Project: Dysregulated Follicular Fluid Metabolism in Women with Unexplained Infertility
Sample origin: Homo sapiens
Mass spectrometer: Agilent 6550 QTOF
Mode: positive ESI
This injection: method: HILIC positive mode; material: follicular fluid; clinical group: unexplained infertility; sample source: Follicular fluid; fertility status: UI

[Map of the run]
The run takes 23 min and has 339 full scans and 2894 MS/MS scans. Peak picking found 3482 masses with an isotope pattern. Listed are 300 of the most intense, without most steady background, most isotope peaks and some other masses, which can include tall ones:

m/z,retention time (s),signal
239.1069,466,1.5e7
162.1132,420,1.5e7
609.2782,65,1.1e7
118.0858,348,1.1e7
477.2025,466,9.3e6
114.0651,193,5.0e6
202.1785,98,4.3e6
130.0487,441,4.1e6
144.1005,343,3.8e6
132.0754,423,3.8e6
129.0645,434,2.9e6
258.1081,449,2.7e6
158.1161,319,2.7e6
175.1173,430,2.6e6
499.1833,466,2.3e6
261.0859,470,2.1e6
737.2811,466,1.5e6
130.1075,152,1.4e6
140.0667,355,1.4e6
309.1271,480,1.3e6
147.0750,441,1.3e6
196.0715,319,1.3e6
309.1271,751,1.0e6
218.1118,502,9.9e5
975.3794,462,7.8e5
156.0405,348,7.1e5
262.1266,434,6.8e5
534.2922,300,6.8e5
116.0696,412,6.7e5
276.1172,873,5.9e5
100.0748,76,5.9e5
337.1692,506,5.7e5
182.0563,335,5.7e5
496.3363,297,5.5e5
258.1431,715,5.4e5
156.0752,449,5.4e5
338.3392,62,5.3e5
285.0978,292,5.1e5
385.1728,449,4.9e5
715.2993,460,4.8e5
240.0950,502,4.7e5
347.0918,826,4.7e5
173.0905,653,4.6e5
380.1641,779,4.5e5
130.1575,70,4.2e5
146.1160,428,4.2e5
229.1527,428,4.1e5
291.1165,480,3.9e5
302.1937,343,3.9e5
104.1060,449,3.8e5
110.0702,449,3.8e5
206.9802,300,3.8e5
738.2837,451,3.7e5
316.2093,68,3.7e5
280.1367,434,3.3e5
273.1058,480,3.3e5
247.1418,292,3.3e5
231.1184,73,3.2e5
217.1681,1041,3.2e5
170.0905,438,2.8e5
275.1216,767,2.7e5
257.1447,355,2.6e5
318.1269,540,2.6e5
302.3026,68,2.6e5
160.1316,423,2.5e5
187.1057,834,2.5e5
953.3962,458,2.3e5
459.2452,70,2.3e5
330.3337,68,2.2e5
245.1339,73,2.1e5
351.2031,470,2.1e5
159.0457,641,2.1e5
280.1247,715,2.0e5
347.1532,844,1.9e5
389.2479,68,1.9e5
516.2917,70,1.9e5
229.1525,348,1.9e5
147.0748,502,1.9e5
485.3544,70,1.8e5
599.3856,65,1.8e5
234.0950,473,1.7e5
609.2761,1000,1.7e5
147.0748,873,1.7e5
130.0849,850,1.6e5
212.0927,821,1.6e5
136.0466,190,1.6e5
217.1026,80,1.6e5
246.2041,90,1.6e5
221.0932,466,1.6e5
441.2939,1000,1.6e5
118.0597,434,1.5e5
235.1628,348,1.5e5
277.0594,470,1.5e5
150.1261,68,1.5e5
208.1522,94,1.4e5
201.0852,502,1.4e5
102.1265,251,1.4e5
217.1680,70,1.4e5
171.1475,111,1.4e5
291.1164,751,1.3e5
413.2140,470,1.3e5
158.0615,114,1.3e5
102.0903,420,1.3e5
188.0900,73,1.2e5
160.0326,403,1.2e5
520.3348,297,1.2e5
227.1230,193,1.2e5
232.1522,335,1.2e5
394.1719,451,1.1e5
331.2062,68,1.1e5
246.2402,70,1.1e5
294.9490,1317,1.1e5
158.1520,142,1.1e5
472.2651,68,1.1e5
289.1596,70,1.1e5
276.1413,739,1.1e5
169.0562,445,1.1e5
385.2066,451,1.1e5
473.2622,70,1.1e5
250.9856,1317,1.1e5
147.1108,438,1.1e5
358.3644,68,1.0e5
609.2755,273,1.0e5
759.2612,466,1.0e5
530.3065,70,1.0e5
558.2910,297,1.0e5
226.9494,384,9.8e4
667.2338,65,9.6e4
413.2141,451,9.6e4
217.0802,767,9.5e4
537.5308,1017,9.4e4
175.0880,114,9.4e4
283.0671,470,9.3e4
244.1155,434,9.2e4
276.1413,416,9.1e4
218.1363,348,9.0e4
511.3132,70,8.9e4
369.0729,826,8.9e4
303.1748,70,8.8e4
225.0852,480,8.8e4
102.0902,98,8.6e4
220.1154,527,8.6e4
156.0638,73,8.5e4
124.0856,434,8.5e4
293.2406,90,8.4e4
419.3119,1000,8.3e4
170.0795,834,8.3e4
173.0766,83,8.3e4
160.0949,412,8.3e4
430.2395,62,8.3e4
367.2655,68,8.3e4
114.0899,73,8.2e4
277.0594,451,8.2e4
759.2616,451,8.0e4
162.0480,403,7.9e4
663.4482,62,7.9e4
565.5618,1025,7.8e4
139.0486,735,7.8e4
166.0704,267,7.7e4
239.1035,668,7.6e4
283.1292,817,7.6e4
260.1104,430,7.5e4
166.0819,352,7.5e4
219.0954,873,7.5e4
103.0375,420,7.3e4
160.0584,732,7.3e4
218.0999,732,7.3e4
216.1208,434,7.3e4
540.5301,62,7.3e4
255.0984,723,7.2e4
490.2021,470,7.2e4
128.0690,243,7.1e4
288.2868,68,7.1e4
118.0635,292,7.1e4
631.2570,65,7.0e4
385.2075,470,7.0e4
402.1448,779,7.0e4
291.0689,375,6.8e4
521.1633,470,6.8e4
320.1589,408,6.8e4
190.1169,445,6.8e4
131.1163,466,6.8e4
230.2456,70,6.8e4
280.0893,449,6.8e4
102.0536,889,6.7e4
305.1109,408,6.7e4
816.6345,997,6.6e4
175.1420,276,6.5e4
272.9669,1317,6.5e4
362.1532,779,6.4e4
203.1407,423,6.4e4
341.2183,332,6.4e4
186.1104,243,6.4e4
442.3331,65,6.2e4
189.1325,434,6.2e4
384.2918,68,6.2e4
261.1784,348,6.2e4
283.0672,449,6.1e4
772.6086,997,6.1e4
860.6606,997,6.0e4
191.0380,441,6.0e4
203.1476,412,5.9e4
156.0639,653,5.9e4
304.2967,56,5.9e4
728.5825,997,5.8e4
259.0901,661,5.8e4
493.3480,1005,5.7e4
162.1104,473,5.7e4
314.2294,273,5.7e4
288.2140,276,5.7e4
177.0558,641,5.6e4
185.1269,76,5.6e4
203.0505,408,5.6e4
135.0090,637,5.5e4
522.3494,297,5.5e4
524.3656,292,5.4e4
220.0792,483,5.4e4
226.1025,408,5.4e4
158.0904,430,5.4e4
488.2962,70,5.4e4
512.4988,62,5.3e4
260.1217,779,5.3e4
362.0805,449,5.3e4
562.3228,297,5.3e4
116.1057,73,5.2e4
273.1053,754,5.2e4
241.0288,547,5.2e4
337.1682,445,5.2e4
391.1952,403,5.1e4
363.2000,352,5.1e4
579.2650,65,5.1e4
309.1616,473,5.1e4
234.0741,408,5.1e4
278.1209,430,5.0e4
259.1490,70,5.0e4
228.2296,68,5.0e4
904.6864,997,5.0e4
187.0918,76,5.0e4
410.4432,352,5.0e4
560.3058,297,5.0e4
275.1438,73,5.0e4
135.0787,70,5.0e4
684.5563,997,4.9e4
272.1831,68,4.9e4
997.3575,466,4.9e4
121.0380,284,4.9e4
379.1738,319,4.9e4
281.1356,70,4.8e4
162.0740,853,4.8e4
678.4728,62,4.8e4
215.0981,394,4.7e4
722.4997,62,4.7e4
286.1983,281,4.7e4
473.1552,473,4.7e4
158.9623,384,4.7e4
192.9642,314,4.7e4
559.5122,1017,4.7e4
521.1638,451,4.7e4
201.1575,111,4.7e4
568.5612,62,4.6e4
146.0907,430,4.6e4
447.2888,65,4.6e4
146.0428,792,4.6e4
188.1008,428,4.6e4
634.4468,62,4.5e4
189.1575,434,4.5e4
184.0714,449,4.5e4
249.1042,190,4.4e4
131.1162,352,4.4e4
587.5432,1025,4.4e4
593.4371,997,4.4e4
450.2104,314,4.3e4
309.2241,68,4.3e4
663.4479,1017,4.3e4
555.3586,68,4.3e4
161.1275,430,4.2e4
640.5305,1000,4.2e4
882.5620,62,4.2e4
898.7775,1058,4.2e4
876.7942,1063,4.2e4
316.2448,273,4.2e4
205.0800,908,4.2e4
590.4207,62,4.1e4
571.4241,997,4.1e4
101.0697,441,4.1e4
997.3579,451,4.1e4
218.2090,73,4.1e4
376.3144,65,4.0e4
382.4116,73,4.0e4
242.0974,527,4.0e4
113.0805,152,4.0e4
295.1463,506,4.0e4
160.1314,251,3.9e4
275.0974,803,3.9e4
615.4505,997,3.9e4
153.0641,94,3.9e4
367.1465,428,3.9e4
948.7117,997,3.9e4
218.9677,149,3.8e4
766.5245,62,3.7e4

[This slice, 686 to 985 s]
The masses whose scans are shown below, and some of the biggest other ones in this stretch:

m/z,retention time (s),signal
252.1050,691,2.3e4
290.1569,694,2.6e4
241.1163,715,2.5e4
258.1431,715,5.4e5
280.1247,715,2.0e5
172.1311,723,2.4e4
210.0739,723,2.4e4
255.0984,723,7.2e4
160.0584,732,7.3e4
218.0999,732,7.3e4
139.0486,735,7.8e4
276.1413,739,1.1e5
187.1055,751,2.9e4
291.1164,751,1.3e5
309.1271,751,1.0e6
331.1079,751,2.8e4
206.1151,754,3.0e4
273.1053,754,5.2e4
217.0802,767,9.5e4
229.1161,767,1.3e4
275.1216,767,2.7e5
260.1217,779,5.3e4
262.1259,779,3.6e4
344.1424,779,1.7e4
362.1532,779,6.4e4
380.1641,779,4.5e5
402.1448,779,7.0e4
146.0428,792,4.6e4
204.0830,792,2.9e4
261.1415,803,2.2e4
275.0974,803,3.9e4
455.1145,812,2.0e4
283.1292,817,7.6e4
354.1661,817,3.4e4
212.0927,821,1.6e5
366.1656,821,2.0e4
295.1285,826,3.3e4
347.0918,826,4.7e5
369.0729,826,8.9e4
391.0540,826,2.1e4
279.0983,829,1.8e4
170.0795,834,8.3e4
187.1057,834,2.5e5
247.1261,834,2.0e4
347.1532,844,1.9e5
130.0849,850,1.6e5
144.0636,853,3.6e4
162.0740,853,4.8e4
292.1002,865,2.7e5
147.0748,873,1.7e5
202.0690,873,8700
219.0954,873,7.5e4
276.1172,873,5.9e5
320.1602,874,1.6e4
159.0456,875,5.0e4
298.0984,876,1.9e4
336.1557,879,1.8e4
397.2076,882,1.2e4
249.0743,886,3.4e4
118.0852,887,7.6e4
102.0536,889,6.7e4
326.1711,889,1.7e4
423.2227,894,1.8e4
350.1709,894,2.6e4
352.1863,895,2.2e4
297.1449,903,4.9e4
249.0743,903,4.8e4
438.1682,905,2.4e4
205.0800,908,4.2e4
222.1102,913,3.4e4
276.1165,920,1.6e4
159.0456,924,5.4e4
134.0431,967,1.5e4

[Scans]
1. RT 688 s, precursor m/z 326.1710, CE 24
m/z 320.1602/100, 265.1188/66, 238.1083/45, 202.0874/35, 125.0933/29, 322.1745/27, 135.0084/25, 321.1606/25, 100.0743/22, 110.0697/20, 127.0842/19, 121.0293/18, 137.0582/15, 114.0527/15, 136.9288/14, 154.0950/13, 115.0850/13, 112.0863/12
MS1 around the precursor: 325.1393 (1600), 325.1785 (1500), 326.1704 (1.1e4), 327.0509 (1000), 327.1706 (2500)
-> Small ions: 115.0850 C5H11N2O+, 110.0697 C5H8N3+. Possible markers: 110.0697 (histidine immonium). Formula: undetermined. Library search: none.

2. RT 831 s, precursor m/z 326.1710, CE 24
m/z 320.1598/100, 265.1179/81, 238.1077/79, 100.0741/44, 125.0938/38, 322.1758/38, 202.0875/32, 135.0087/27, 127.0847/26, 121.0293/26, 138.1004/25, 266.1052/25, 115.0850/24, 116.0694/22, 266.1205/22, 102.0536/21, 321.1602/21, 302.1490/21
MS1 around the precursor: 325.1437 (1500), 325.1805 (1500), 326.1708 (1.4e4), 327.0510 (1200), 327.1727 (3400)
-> Small ions: 116.0694 C5H10NO2+, 115.0850 C5H11N2O+, 102.0536 C4H8NO2+. Formula: undetermined. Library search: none.

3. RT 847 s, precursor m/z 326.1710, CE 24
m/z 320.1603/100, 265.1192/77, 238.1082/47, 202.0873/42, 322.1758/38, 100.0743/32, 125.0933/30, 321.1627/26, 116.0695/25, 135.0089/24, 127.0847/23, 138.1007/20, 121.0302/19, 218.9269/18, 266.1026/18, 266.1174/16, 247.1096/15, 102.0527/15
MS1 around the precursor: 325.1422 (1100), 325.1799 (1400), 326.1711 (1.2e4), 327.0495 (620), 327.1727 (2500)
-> Small ions: 138.1007 C7H12N3+, 116.0695 C5H10NO2+. Formula: undetermined. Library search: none.

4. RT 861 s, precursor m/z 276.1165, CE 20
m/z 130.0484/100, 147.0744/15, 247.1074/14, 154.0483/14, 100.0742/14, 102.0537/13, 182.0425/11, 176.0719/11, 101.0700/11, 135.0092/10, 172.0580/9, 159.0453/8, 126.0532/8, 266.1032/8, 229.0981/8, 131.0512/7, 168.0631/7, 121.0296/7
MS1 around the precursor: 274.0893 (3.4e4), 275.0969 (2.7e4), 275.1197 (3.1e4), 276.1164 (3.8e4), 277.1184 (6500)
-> Ion formula C10H18N3O6+; adduct and structure open. Confidence 0.94.
Annotated peaks: m/z 182.0425 C8H8NO4+; m/z 154.0483 C7H8NO3+; m/z 147.0744 C5H11N2O3+; m/z 130.0484 C5H8NO3+; m/z 126.0532 C6H8NO2+; m/z 102.0537 C4H8NO2+; m/z 101.0700 C4H9N2O+; m/z 100.0742 C5H10NO+

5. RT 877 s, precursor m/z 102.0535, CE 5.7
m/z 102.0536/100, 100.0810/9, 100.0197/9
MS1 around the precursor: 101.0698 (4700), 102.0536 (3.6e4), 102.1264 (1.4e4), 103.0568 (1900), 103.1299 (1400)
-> Ion formula C4H8NO2+; adduct and structure open. Possibly formed in the source.

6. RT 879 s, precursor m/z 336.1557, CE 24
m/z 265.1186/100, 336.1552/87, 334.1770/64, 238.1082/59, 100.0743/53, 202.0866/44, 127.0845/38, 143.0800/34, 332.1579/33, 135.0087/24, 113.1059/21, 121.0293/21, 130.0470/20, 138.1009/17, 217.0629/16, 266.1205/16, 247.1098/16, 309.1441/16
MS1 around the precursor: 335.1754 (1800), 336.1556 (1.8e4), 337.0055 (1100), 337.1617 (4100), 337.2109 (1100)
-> Mass differences fit HCN to 309.1441. Small ions: 143.0800 C6H11N2O2+, 138.1009 C7H12N3+, 113.1059 C6H13N2+. Formula: undetermined. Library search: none.

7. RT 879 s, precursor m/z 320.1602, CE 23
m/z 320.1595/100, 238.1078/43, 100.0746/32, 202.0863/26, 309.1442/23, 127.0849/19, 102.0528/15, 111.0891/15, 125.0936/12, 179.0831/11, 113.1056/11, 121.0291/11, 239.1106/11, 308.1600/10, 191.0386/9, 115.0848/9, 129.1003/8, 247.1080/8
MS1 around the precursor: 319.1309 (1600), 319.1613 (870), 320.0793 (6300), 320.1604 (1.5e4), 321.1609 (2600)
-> Small ions: 115.0848 C5H11N2O+, 113.1056 C6H13N2+. Formula: undetermined. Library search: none.

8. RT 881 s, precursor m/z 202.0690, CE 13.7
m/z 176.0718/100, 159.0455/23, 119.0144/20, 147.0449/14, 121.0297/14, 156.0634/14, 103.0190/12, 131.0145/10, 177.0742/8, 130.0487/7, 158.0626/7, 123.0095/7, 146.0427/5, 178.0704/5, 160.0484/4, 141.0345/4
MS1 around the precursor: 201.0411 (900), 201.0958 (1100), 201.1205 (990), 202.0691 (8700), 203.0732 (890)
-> Best ion formula, uncertain: C8H12NO5+. Another ion of the same compound would help confirm this. Much of the strong signal is not assigned to this ion.

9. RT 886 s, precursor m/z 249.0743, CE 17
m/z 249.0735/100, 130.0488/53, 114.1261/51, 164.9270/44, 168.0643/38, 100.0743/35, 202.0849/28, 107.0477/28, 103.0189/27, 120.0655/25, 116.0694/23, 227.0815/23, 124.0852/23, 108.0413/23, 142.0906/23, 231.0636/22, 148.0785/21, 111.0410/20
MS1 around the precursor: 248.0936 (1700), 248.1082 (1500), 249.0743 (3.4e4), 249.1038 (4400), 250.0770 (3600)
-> Mass differences fit H2O to 231.0636. Small ions: 168.0643 C8H10NO3+, 130.0488 C5H8NO3+, 124.0852 C6H10N3+, 120.0655 C4H10NO3+, 116.0694 C5H10NO2+. Formula: undetermined. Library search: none.

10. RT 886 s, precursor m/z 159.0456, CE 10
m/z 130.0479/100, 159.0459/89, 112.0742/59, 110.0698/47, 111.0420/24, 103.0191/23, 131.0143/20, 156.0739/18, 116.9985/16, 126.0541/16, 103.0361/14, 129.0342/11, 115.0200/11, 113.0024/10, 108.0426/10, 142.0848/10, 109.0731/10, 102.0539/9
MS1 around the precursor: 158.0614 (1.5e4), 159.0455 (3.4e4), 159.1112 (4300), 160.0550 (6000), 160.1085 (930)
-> Mass differences fit C2H4 to 131.0143, CH2O to 129.0342, C3H6 to 116.9985, CH4S to 111.0420. Small ions: 110.0698 C5H8N3+. Possible markers: 110.0698 (histidine immonium). Formula: undetermined. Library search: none.

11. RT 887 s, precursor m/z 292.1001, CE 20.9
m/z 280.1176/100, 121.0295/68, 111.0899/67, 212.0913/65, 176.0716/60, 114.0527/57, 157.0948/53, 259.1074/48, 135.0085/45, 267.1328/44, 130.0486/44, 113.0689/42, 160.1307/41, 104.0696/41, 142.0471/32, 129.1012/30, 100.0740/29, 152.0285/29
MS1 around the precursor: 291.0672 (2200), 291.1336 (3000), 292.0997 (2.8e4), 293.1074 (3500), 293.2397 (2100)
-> Best ion formula, uncertain: C11H18NO8+. A better scan would help confirm this.

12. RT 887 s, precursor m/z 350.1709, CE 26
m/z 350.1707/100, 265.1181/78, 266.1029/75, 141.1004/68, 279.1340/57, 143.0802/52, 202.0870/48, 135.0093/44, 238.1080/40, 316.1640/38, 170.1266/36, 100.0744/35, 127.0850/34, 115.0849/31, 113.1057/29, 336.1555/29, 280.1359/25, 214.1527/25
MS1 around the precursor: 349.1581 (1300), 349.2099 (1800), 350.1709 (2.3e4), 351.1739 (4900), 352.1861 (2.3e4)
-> Small ions: 170.1266 C8H16N3O+, 143.0802 C6H11N2O2+, 115.0849 C5H11N2O+, 113.1057 C6H13N2+. Ranked ion formulas (unconfirmed): C14H28N3O5S+, score 0.26. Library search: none.

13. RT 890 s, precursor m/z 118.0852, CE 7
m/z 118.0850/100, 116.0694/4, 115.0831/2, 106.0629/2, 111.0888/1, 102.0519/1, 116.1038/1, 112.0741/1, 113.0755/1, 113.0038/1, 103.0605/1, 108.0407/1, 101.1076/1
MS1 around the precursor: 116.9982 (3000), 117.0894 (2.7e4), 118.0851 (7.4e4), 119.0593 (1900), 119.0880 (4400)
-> Ion formula C5H12NO2+; adduct and structure open.

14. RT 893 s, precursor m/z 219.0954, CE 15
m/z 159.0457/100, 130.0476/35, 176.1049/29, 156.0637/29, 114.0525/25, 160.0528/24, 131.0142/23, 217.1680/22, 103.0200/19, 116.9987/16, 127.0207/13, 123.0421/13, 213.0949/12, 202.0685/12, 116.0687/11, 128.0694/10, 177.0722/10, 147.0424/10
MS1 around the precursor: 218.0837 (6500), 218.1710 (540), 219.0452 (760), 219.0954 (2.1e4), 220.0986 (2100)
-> Best ion formula, uncertain: C8H15N2O5+. The call may need more than this one scan. Much of the strong signal is not assigned to this ion.

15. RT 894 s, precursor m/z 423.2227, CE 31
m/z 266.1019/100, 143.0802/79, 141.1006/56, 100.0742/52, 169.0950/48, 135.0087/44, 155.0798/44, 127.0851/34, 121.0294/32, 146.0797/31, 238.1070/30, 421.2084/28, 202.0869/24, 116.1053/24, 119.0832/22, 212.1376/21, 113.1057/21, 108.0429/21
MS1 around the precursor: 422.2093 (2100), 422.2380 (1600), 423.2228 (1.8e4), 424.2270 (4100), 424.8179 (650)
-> Small ions: 146.0797 C6H12NO3+, 143.0802 C6H11N2O2+, 113.1057 C6H13N2+. Formula: undetermined. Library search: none.

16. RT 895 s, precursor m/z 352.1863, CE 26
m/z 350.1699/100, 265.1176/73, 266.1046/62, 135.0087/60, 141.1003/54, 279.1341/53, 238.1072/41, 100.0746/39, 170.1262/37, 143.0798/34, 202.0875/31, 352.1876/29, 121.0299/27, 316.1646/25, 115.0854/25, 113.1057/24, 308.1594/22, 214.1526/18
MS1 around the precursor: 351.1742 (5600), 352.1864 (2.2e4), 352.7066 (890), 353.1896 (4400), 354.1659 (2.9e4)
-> Mass differences fit 2 H2O to 316.1646. Small ions: 143.0798 C6H11N2O2+, 115.0854 C5H11N2O+, 113.1057 C6H13N2+. Formula: undetermined. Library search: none.

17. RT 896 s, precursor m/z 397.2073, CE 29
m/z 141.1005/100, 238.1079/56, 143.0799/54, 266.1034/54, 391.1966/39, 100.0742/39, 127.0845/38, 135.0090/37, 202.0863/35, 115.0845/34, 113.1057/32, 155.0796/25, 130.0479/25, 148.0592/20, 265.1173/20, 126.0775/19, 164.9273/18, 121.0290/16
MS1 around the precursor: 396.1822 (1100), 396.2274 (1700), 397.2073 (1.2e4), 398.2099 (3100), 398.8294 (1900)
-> Small ions: 143.0799 C6H11N2O2+, 130.0479 C5H8NO3+, 113.1057 C6H13N2+. Formula: undetermined. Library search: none.

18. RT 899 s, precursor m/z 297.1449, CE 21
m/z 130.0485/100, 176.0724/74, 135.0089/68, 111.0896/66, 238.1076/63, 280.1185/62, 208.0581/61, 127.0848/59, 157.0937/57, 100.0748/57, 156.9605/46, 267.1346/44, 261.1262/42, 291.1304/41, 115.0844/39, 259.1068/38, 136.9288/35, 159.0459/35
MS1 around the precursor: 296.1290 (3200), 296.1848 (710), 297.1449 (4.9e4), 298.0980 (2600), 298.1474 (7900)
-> Mass differences fit NH3 to 280.1185, CH2O to 267.1346. Small ions: 130.0485 C5H8NO3+. Formula: undetermined. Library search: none.

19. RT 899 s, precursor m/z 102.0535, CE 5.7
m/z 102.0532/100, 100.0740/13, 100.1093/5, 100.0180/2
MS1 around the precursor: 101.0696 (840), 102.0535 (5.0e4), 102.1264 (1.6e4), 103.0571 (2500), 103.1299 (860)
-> Ion formula C4H8NO2+; adduct and structure open. Possibly formed in the source.

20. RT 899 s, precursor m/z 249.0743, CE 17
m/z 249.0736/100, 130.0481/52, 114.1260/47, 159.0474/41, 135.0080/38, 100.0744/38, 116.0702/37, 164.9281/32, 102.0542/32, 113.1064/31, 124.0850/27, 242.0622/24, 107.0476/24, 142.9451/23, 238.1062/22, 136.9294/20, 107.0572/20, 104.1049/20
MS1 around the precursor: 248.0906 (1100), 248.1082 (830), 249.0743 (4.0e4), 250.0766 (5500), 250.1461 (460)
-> Small ions: 130.0481 C5H8NO3+, 124.0850 C6H10N3+, 116.0702 C5H10NO2+, 113.1064 C6H13N2+, 102.0542 C4H8NO2+. Formula: undetermined. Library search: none.

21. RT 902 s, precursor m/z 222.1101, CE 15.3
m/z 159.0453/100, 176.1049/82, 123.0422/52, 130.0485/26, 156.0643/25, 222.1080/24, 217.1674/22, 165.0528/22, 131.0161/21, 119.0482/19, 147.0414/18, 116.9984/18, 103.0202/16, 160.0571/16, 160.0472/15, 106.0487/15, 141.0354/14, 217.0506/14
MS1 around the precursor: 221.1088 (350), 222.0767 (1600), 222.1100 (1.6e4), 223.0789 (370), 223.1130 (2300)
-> Likely formula C12H15NO3 ([M+H]+, ion C12H16NO3+). Confidence 0.93. Likely class: Carboxylic acids and derivatives.
Annotated peaks: m/z 222.1080 C12H16NO3+ precursor; m/z 176.1049 C11H14NO+; m/z 165.0528 C9H9O3+; m/z 156.0643 C7H10NO3+; m/z 130.0485 C5H8NO3+; m/z 123.0422 C7H7O2+; m/z 119.0482 C8H7O+; m/z 106.0487 C3H8NO3+
Possible structures for C12H15NO3 [M+H]+ (probability): 3-(4-hydroxyphenyl)-2-(prop-2-enylamino)propanoic acid, C=CCNC(Cc1ccc(O)cc1)C(=O)O 12%; 2-(cyclopropylamino)-3-(4-hydroxyphenyl)propanoic acid, O=C(O)C(Cc1ccc(O)cc1)NC1CC1 6%; none of these 82%

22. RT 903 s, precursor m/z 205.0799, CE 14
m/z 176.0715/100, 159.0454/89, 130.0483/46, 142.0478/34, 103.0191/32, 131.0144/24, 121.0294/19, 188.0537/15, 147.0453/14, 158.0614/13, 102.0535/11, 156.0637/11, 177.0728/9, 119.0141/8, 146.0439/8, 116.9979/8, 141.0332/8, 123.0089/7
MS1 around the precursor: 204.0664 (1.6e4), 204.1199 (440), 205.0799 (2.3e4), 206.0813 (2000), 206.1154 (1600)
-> Best ion formula, uncertain: C7H13N2O5+. The call may need more than this one scan. Much of the strong signal is not assigned to this ion.

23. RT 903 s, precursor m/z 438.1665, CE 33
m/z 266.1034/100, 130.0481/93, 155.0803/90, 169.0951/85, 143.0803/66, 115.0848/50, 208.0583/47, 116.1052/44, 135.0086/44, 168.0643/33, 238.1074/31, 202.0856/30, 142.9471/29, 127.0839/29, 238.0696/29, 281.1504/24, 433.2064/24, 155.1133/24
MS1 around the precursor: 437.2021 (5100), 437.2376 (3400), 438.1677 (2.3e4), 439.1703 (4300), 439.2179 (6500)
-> Small ions: 155.0803 C7H11N2O2+, 143.0803 C6H11N2O2+, 130.0481 C5H8NO3+, 115.0848 C5H11N2O+. Formula: undetermined. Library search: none.

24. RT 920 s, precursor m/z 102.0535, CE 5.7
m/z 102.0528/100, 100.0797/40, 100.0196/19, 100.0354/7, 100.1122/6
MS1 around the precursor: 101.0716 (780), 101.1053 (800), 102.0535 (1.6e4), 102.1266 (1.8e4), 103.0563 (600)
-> Best ion formula, uncertain: C4H8NO2+. Possibly formed in the source. The spectrum may be mixed.

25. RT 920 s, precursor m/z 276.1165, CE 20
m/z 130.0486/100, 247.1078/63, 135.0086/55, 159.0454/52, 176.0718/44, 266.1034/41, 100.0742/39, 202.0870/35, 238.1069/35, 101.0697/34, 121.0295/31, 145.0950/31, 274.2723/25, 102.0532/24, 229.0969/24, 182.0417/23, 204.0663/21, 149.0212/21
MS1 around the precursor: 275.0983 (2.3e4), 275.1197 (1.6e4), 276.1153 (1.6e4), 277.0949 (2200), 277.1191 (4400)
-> Small ions: 145.0950 C6H13N2O2+, 130.0486 C5H8NO3+, 102.0532 C4H8NO2+, 101.0697 C4H9N2O+. Formula: undetermined. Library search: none.

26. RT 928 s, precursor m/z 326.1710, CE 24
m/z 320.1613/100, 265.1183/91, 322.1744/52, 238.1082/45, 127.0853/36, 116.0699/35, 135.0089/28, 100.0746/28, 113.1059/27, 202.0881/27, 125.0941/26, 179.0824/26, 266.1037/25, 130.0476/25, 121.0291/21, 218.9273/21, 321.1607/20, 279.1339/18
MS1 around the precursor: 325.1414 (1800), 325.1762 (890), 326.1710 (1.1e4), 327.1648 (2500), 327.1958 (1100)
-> Small ions: 116.0699 C5H10NO2+, 113.1059 C6H13N2+. Formula: undetermined. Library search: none.

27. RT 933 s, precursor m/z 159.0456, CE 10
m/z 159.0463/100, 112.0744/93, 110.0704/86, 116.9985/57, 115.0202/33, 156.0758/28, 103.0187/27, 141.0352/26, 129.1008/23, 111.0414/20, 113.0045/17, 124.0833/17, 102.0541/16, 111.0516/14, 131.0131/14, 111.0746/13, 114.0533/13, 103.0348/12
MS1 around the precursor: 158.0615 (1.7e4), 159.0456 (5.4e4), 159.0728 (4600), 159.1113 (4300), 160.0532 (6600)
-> Mass differences fit H2O to 141.0352, C3H6 to 116.9985, C2H6O to 113.0045, CH4S to 111.0414. Formula: undetermined. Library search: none.

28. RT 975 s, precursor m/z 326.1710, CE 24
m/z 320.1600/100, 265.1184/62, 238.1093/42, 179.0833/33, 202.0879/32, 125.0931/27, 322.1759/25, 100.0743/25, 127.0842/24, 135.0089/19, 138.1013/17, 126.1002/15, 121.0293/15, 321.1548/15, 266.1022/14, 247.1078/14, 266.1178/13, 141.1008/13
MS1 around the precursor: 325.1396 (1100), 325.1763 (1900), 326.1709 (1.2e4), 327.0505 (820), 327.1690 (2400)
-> Formula: undetermined. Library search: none.

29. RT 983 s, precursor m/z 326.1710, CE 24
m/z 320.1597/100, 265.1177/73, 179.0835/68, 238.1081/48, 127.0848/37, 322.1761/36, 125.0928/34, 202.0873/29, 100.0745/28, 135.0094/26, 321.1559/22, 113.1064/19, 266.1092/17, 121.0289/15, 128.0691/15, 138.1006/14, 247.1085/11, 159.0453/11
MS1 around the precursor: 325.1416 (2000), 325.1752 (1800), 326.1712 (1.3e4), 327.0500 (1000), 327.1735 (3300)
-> Small ions: 138.1006 C7H12N3+, 113.1064 C6H13N2+. Formula: undetermined. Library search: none.

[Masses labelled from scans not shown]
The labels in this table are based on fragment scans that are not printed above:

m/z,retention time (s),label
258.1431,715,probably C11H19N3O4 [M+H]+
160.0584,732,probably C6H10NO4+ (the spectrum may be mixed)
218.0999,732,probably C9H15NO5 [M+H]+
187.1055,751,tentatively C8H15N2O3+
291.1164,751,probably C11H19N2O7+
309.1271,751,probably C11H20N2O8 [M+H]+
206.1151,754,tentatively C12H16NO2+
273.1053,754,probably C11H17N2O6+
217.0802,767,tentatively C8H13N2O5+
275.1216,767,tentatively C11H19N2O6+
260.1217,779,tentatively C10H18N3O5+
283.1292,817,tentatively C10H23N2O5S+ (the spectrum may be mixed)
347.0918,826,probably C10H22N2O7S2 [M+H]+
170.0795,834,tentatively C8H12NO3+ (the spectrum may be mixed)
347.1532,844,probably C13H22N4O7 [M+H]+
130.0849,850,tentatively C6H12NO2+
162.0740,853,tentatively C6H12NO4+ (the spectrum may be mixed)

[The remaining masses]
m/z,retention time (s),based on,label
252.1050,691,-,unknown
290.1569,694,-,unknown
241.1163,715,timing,probably [M+H-NH3]+ of the molecule that gives 258.1431 (C11H19N3O4)
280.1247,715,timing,probably [M+Na]+ of the molecule that gives 258.1431 (C11H19N3O4)
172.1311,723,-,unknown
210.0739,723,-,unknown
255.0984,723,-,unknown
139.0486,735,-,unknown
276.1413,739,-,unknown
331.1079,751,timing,probably [M+Na]+ of the molecule that gives 309.1271 (C11H20N2O8)
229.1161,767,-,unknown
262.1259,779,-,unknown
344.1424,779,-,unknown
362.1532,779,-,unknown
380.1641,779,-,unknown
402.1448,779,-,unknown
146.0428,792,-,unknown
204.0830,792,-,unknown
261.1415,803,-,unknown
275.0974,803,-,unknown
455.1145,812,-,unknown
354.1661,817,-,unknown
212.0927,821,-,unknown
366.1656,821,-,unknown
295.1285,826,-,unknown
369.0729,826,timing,probably [M+Na]+ of the molecule that gives 347.0918 (C10H22N2O7S2)
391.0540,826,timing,probably [M+2Na-H]+ of the molecule that gives 347.0918 (C10H22N2O7S2)
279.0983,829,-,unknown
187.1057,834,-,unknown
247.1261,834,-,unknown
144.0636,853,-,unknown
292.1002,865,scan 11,tentatively C11H18NO8+
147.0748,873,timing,probably an in-source fragment of the molecule that gives 276.1172 (C10H18N3O6+)
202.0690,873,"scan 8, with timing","C8H12NO5+, probably an in-source fragment of the molecule that gives 219.0954 (tentatively C8H15N2O5+)"
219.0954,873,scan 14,tentatively C8H15N2O5+ (the spectrum may be mixed)
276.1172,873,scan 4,C10H18N3O6+
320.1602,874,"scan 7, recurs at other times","unknown (perhaps background, or a peak's tail)"
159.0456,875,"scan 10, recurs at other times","unknown (perhaps background, or a peak's tail)"
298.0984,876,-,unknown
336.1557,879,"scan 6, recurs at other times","unknown (perhaps background, or a peak's tail)"
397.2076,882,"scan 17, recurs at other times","unknown (perhaps background, or a peak's tail)"
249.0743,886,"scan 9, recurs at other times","unknown (perhaps background, or a peak's tail)"
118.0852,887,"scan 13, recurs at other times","probably C5H12NO2+ (perhaps background, or a peak's tail)"
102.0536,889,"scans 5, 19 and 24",probably C4H8NO2+
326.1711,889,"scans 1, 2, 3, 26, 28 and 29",unknown
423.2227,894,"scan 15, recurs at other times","unknown (perhaps background, or a peak's tail)"
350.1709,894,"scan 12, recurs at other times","unknown (perhaps background, or a peak's tail)"
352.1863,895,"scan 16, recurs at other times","unknown (perhaps background, or a peak's tail)"
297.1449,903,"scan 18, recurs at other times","unknown (perhaps background, or a peak's tail)"
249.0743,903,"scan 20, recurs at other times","unknown (perhaps background, or a peak's tail)"
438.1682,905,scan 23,unknown
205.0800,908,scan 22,tentatively C7H13N2O5+ (the spectrum may be mixed)
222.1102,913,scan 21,probably C12H15NO3 [M+H]+
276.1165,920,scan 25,unknown
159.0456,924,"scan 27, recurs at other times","unknown (perhaps background, or a peak's tail)"
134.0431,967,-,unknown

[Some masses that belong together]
- At 715 s, 3 masses probably come from one molecule, C11H19N3O4: 258.1431 [M+H]+, 280.1247 [M+Na]+ and 241.1163 [M+H-NH3]+.
- At 751 s, 2 masses probably come from one molecule, C11H20N2O8: 309.1271 [M+H]+ and 331.1079 [M+Na]+.
- At 826 s, 3 masses probably come from one molecule, C10H22N2O7S2: 347.0918 [M+H]+, 369.0729 [M+Na]+ and 391.0540 [M+2Na-H]+.